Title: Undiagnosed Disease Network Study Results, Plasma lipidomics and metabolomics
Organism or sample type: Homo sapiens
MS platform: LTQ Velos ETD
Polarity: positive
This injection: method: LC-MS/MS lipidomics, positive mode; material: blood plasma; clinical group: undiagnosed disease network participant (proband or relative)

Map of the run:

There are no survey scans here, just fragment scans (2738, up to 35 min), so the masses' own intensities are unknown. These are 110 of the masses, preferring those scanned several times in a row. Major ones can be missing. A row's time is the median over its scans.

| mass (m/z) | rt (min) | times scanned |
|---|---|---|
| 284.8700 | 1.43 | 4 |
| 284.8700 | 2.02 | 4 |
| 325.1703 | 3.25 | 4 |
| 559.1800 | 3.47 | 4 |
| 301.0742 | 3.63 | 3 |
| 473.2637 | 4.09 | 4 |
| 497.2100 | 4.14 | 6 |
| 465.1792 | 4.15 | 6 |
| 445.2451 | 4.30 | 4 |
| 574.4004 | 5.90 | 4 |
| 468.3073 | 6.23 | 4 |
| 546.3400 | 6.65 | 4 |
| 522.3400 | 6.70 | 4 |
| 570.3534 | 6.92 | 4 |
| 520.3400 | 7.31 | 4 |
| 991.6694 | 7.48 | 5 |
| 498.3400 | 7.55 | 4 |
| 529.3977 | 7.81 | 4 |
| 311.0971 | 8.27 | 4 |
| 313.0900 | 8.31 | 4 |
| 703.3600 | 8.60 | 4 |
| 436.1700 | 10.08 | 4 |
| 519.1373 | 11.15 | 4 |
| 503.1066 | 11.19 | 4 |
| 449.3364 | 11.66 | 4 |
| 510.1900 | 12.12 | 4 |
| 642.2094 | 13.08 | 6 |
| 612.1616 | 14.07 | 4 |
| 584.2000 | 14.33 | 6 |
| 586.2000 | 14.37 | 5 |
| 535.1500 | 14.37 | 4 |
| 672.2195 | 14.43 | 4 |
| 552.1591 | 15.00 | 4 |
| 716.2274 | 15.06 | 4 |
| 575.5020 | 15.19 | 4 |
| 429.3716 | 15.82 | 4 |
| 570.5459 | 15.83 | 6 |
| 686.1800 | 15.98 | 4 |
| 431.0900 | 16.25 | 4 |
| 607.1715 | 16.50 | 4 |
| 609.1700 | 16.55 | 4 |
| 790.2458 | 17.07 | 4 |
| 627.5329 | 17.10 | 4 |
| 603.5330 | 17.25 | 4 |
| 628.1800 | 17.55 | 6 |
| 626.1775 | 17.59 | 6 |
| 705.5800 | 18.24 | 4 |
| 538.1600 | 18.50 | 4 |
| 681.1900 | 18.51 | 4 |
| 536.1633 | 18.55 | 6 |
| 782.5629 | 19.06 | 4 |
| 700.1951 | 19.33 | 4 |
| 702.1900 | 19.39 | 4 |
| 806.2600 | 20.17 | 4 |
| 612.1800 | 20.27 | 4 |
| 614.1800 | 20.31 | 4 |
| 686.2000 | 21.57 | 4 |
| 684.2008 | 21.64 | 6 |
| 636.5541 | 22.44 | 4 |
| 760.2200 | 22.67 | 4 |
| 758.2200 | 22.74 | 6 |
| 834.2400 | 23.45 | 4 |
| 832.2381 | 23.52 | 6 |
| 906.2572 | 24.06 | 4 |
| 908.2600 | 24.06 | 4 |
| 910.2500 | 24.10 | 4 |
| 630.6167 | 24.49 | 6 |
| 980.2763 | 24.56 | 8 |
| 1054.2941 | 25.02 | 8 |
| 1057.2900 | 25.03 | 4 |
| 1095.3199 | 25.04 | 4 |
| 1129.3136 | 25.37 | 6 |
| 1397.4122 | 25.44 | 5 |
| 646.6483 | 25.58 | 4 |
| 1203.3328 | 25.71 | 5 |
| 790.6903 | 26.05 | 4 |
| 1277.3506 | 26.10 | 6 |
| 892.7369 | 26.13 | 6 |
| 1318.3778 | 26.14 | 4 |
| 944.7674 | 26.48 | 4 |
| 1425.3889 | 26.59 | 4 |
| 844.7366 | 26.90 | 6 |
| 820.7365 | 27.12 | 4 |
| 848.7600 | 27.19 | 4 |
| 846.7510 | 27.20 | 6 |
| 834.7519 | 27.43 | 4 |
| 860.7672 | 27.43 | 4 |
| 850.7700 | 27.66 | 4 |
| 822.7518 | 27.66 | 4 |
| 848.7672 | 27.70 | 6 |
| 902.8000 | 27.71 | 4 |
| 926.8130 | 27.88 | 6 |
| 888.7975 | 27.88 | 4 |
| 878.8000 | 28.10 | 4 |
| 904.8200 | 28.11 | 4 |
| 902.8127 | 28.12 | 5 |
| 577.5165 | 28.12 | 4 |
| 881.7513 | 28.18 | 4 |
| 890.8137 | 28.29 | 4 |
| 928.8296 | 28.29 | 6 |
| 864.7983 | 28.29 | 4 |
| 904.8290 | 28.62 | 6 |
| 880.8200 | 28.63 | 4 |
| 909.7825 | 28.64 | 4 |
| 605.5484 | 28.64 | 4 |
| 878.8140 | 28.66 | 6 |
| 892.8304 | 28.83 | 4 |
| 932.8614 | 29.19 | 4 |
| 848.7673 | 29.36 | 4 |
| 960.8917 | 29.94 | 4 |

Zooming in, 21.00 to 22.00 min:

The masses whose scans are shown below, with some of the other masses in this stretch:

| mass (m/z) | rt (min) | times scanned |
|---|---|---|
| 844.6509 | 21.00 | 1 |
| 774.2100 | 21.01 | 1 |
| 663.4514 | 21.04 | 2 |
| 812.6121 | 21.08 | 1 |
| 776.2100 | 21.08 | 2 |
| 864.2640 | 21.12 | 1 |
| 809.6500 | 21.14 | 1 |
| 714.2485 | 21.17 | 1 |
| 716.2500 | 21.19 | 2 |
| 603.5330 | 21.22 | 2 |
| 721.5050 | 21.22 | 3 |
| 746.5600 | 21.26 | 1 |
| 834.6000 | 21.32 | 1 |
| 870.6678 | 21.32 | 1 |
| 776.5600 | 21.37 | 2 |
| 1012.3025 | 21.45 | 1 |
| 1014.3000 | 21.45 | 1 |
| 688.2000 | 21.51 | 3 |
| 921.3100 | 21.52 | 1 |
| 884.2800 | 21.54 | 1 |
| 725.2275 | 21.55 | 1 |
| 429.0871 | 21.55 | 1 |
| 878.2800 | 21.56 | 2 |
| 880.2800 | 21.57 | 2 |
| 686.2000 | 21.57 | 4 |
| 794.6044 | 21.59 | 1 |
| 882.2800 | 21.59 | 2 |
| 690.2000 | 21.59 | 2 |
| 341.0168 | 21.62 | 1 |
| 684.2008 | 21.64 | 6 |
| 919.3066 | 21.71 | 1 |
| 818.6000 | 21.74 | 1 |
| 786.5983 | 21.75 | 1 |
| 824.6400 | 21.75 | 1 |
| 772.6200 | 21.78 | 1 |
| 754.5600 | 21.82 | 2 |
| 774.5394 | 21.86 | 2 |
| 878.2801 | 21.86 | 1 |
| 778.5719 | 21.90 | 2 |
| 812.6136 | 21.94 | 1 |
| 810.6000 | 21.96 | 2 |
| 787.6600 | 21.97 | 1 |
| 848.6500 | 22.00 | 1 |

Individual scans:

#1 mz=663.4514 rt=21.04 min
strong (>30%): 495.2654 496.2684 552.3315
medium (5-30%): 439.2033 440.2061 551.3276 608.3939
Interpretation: [M+H]+ of C42H63O4P, probably Tris(2,4-di-tert-butylphenyl)phosphate, CC(C)(C)c1ccc(OP(=O)(Oc2ccc(C(C)(C)C)cc2C(C)(C)C)Oc2ccc(C(C)(C)C)cc2C(C)(C)C)c(C(C)(C)C)c1.

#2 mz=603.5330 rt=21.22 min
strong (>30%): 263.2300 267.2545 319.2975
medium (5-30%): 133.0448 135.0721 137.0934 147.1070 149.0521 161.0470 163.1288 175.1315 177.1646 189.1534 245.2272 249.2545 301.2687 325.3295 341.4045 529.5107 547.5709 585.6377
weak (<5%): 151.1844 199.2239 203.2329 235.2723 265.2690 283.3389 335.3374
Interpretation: Tentative composition C39H71O4+.

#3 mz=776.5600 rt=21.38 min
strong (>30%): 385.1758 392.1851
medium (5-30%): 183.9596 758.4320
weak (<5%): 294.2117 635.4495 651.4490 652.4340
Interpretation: Composition C45H79NO7P+; not identified further. Confidence 0.96. Likely class: Glycerophospholipids. This scan alone may not settle the call.
Peaks:
- 385.1758: C19H30O6P+
- 392.1851: C24H26NO4+
- 652.4340: C36H63NO7P+

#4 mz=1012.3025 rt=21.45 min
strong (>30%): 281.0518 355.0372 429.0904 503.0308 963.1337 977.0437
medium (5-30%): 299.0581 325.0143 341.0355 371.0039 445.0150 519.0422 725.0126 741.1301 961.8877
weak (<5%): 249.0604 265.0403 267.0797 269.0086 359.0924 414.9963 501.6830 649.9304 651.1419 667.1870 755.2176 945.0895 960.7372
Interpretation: Likely siloxane background ion. This scan alone may not settle the call. Confidence 0.93.

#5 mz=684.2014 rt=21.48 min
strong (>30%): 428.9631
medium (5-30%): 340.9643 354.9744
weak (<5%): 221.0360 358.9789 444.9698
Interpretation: Likely siloxane background ion. This scan alone may not settle the call. Confidence 0.93.

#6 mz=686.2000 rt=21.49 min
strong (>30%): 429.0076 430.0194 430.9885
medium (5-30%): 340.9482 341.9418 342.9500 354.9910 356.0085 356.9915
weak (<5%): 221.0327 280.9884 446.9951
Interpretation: Likely siloxane background ion. This scan alone may not settle the call. Confidence 0.93.

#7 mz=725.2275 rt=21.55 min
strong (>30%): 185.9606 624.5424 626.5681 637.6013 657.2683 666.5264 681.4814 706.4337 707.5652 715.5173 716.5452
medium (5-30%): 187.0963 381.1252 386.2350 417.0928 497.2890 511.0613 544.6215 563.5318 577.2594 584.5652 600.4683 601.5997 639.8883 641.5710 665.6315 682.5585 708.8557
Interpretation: Tentative composition C33H41O18+. This scan alone may not settle the call. Much of the strong signal is not assigned to this ion.

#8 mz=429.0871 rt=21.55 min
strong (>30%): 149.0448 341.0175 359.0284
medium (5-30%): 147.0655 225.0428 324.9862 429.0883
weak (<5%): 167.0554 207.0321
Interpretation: Likely siloxane background ion. Confidence 0.95.

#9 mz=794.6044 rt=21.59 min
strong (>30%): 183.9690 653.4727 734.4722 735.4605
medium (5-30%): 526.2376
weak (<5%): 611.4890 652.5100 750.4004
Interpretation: Tentative composition C46H85NO7P+. Much of the strong signal is not assigned to this ion.

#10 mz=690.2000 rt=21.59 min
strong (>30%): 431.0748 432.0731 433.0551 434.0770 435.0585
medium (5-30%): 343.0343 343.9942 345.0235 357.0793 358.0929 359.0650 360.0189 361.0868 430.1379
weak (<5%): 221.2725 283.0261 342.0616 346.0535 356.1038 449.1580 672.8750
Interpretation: No formula scored well. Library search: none.

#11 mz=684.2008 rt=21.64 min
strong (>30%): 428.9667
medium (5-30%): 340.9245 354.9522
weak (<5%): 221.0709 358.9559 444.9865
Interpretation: Likely siloxane background ion. This scan alone may not settle the call. Confidence 0.93.

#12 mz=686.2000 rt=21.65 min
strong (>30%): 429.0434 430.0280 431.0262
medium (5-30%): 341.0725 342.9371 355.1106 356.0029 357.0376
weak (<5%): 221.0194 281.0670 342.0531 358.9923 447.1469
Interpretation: Likely siloxane background ion. This scan alone may not settle the call. Confidence 0.93.

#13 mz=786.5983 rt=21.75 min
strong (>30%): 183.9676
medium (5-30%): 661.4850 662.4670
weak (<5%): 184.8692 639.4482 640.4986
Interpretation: Tentative composition C44H85NO8P+. This scan alone may not settle the call. Much of the strong signal is not assigned to this ion.

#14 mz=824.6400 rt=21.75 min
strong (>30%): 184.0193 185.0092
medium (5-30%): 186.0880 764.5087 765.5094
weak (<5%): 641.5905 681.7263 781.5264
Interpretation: Tentative composition C48H89NO7P+. What was isolated is the M+2 isotope of that ion.

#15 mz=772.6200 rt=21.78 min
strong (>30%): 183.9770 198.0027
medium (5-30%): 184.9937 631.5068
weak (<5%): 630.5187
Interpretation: Tentative composition C44H87NO7P+. Confidence 0.61.
Peaks:
- 631.5068: C36H72O6P+

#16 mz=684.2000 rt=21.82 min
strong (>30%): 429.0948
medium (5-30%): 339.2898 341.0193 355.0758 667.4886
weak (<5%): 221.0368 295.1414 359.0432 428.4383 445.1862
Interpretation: Likely siloxane background ion. This scan alone may not settle the call. Confidence 0.93.

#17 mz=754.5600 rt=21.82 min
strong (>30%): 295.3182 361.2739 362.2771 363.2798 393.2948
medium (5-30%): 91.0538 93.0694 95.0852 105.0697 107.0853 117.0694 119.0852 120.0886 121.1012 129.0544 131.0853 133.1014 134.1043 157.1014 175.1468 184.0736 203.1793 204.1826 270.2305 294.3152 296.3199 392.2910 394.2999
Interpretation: Small ions: 157.1014 C12H13+, 133.1014 C10H13+, 131.0853 C10H11+, 129.0544 C6H9O3+, 121.1012 C9H13+, 119.0852 C9H11+, 117.0694 C9H9+, 107.0853 C8H11+, 105.0697 C8H9+, 95.0852 C7H11+, 93.0694 C7H9+, 91.0538 C7H7+. No formula scored well. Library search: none.

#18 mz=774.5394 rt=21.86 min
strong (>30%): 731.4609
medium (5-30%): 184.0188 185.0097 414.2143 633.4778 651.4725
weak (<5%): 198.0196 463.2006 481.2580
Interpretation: Tentative composition C43H78NNaO7P+. This scan alone may not settle the call. Much of the strong signal is not assigned to this ion.

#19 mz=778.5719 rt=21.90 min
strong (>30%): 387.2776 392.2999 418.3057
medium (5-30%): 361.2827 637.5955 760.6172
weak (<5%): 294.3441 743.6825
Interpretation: Tentative composition C45H81NO7P+.

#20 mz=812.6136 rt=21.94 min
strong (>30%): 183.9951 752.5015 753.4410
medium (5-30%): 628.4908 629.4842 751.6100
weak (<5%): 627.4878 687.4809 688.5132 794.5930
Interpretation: Tentative composition C46H87NO8P+. This scan alone may not settle the call. Much of the strong signal is not assigned to this ion.

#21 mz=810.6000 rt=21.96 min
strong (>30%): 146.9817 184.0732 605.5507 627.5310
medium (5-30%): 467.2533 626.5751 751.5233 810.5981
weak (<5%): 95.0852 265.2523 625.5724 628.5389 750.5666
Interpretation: Tentative composition C44H86NNaO8P+. This scan alone may not settle the call. Confidence 0.80.
Peaks:
- 146.9817: C2H5NaO4P+
- 467.2533: C23H41NaO6P+
- 605.5507: C39H73O4+
- 751.5233: C41H77NaO8P+ (C3H9N lost)
- 810.5981: C44H86NNaO8P+ (precursor)

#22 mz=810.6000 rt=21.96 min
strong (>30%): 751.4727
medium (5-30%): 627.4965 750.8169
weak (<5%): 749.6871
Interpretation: Tentative composition C44H86NNaO8P+. This scan alone may not settle the call. Much of the strong signal is not assigned to this ion.

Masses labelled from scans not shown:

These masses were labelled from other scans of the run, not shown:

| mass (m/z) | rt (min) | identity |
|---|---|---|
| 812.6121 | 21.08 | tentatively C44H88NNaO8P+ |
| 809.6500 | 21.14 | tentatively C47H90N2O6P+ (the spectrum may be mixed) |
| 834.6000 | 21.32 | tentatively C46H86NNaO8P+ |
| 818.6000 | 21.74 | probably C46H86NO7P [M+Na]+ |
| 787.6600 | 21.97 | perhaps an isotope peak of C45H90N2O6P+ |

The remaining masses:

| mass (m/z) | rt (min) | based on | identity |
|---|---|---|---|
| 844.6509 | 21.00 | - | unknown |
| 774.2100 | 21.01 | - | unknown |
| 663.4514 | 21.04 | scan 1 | likely Tris(2,4-di-tert-butylphenyl)phosphate, C42H63O4P [M+H]+, usually a lab contaminant |
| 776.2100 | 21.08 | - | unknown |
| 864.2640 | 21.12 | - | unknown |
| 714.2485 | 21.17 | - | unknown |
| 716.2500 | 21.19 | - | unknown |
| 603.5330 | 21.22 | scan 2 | tentatively C39H71O4+ |
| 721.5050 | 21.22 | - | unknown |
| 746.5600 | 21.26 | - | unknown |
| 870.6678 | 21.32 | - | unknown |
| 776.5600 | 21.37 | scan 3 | probably C45H79NO7P+ |
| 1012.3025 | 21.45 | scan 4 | probably a siloxane background ion |
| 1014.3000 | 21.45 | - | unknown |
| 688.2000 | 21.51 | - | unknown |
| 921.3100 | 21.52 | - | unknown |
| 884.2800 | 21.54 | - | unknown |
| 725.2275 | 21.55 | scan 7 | tentatively C33H41O18+ (the spectrum may be mixed) |
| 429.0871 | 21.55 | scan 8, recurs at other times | probably a siloxane background ion (perhaps background, or a peak's tail) |
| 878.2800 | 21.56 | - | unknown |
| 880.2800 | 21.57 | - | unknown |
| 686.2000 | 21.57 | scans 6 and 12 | probably a siloxane background ion |
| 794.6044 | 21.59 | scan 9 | tentatively C46H85NO7P+ (the spectrum may be mixed) |
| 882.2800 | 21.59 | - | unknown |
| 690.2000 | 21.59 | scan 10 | unknown |
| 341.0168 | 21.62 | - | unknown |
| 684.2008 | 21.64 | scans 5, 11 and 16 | probably a siloxane background ion |
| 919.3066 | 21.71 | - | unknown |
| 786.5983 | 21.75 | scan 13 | tentatively C44H85NO8P+ (the spectrum may be mixed) |
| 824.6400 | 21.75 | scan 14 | perhaps an isotope peak of C48H89NO7P+ |
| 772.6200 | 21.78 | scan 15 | tentatively C44H87NO7P+ |
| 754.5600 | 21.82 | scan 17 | unknown |
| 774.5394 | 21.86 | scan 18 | tentatively C43H78NNaO7P+ (the spectrum may be mixed) |
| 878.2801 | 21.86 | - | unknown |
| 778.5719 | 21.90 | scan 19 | tentatively C45H81NO7P+ |
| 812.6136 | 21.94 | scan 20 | tentatively C46H87NO8P+ (the spectrum may be mixed) |
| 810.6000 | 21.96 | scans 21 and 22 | tentatively C44H86NNaO8P+ |
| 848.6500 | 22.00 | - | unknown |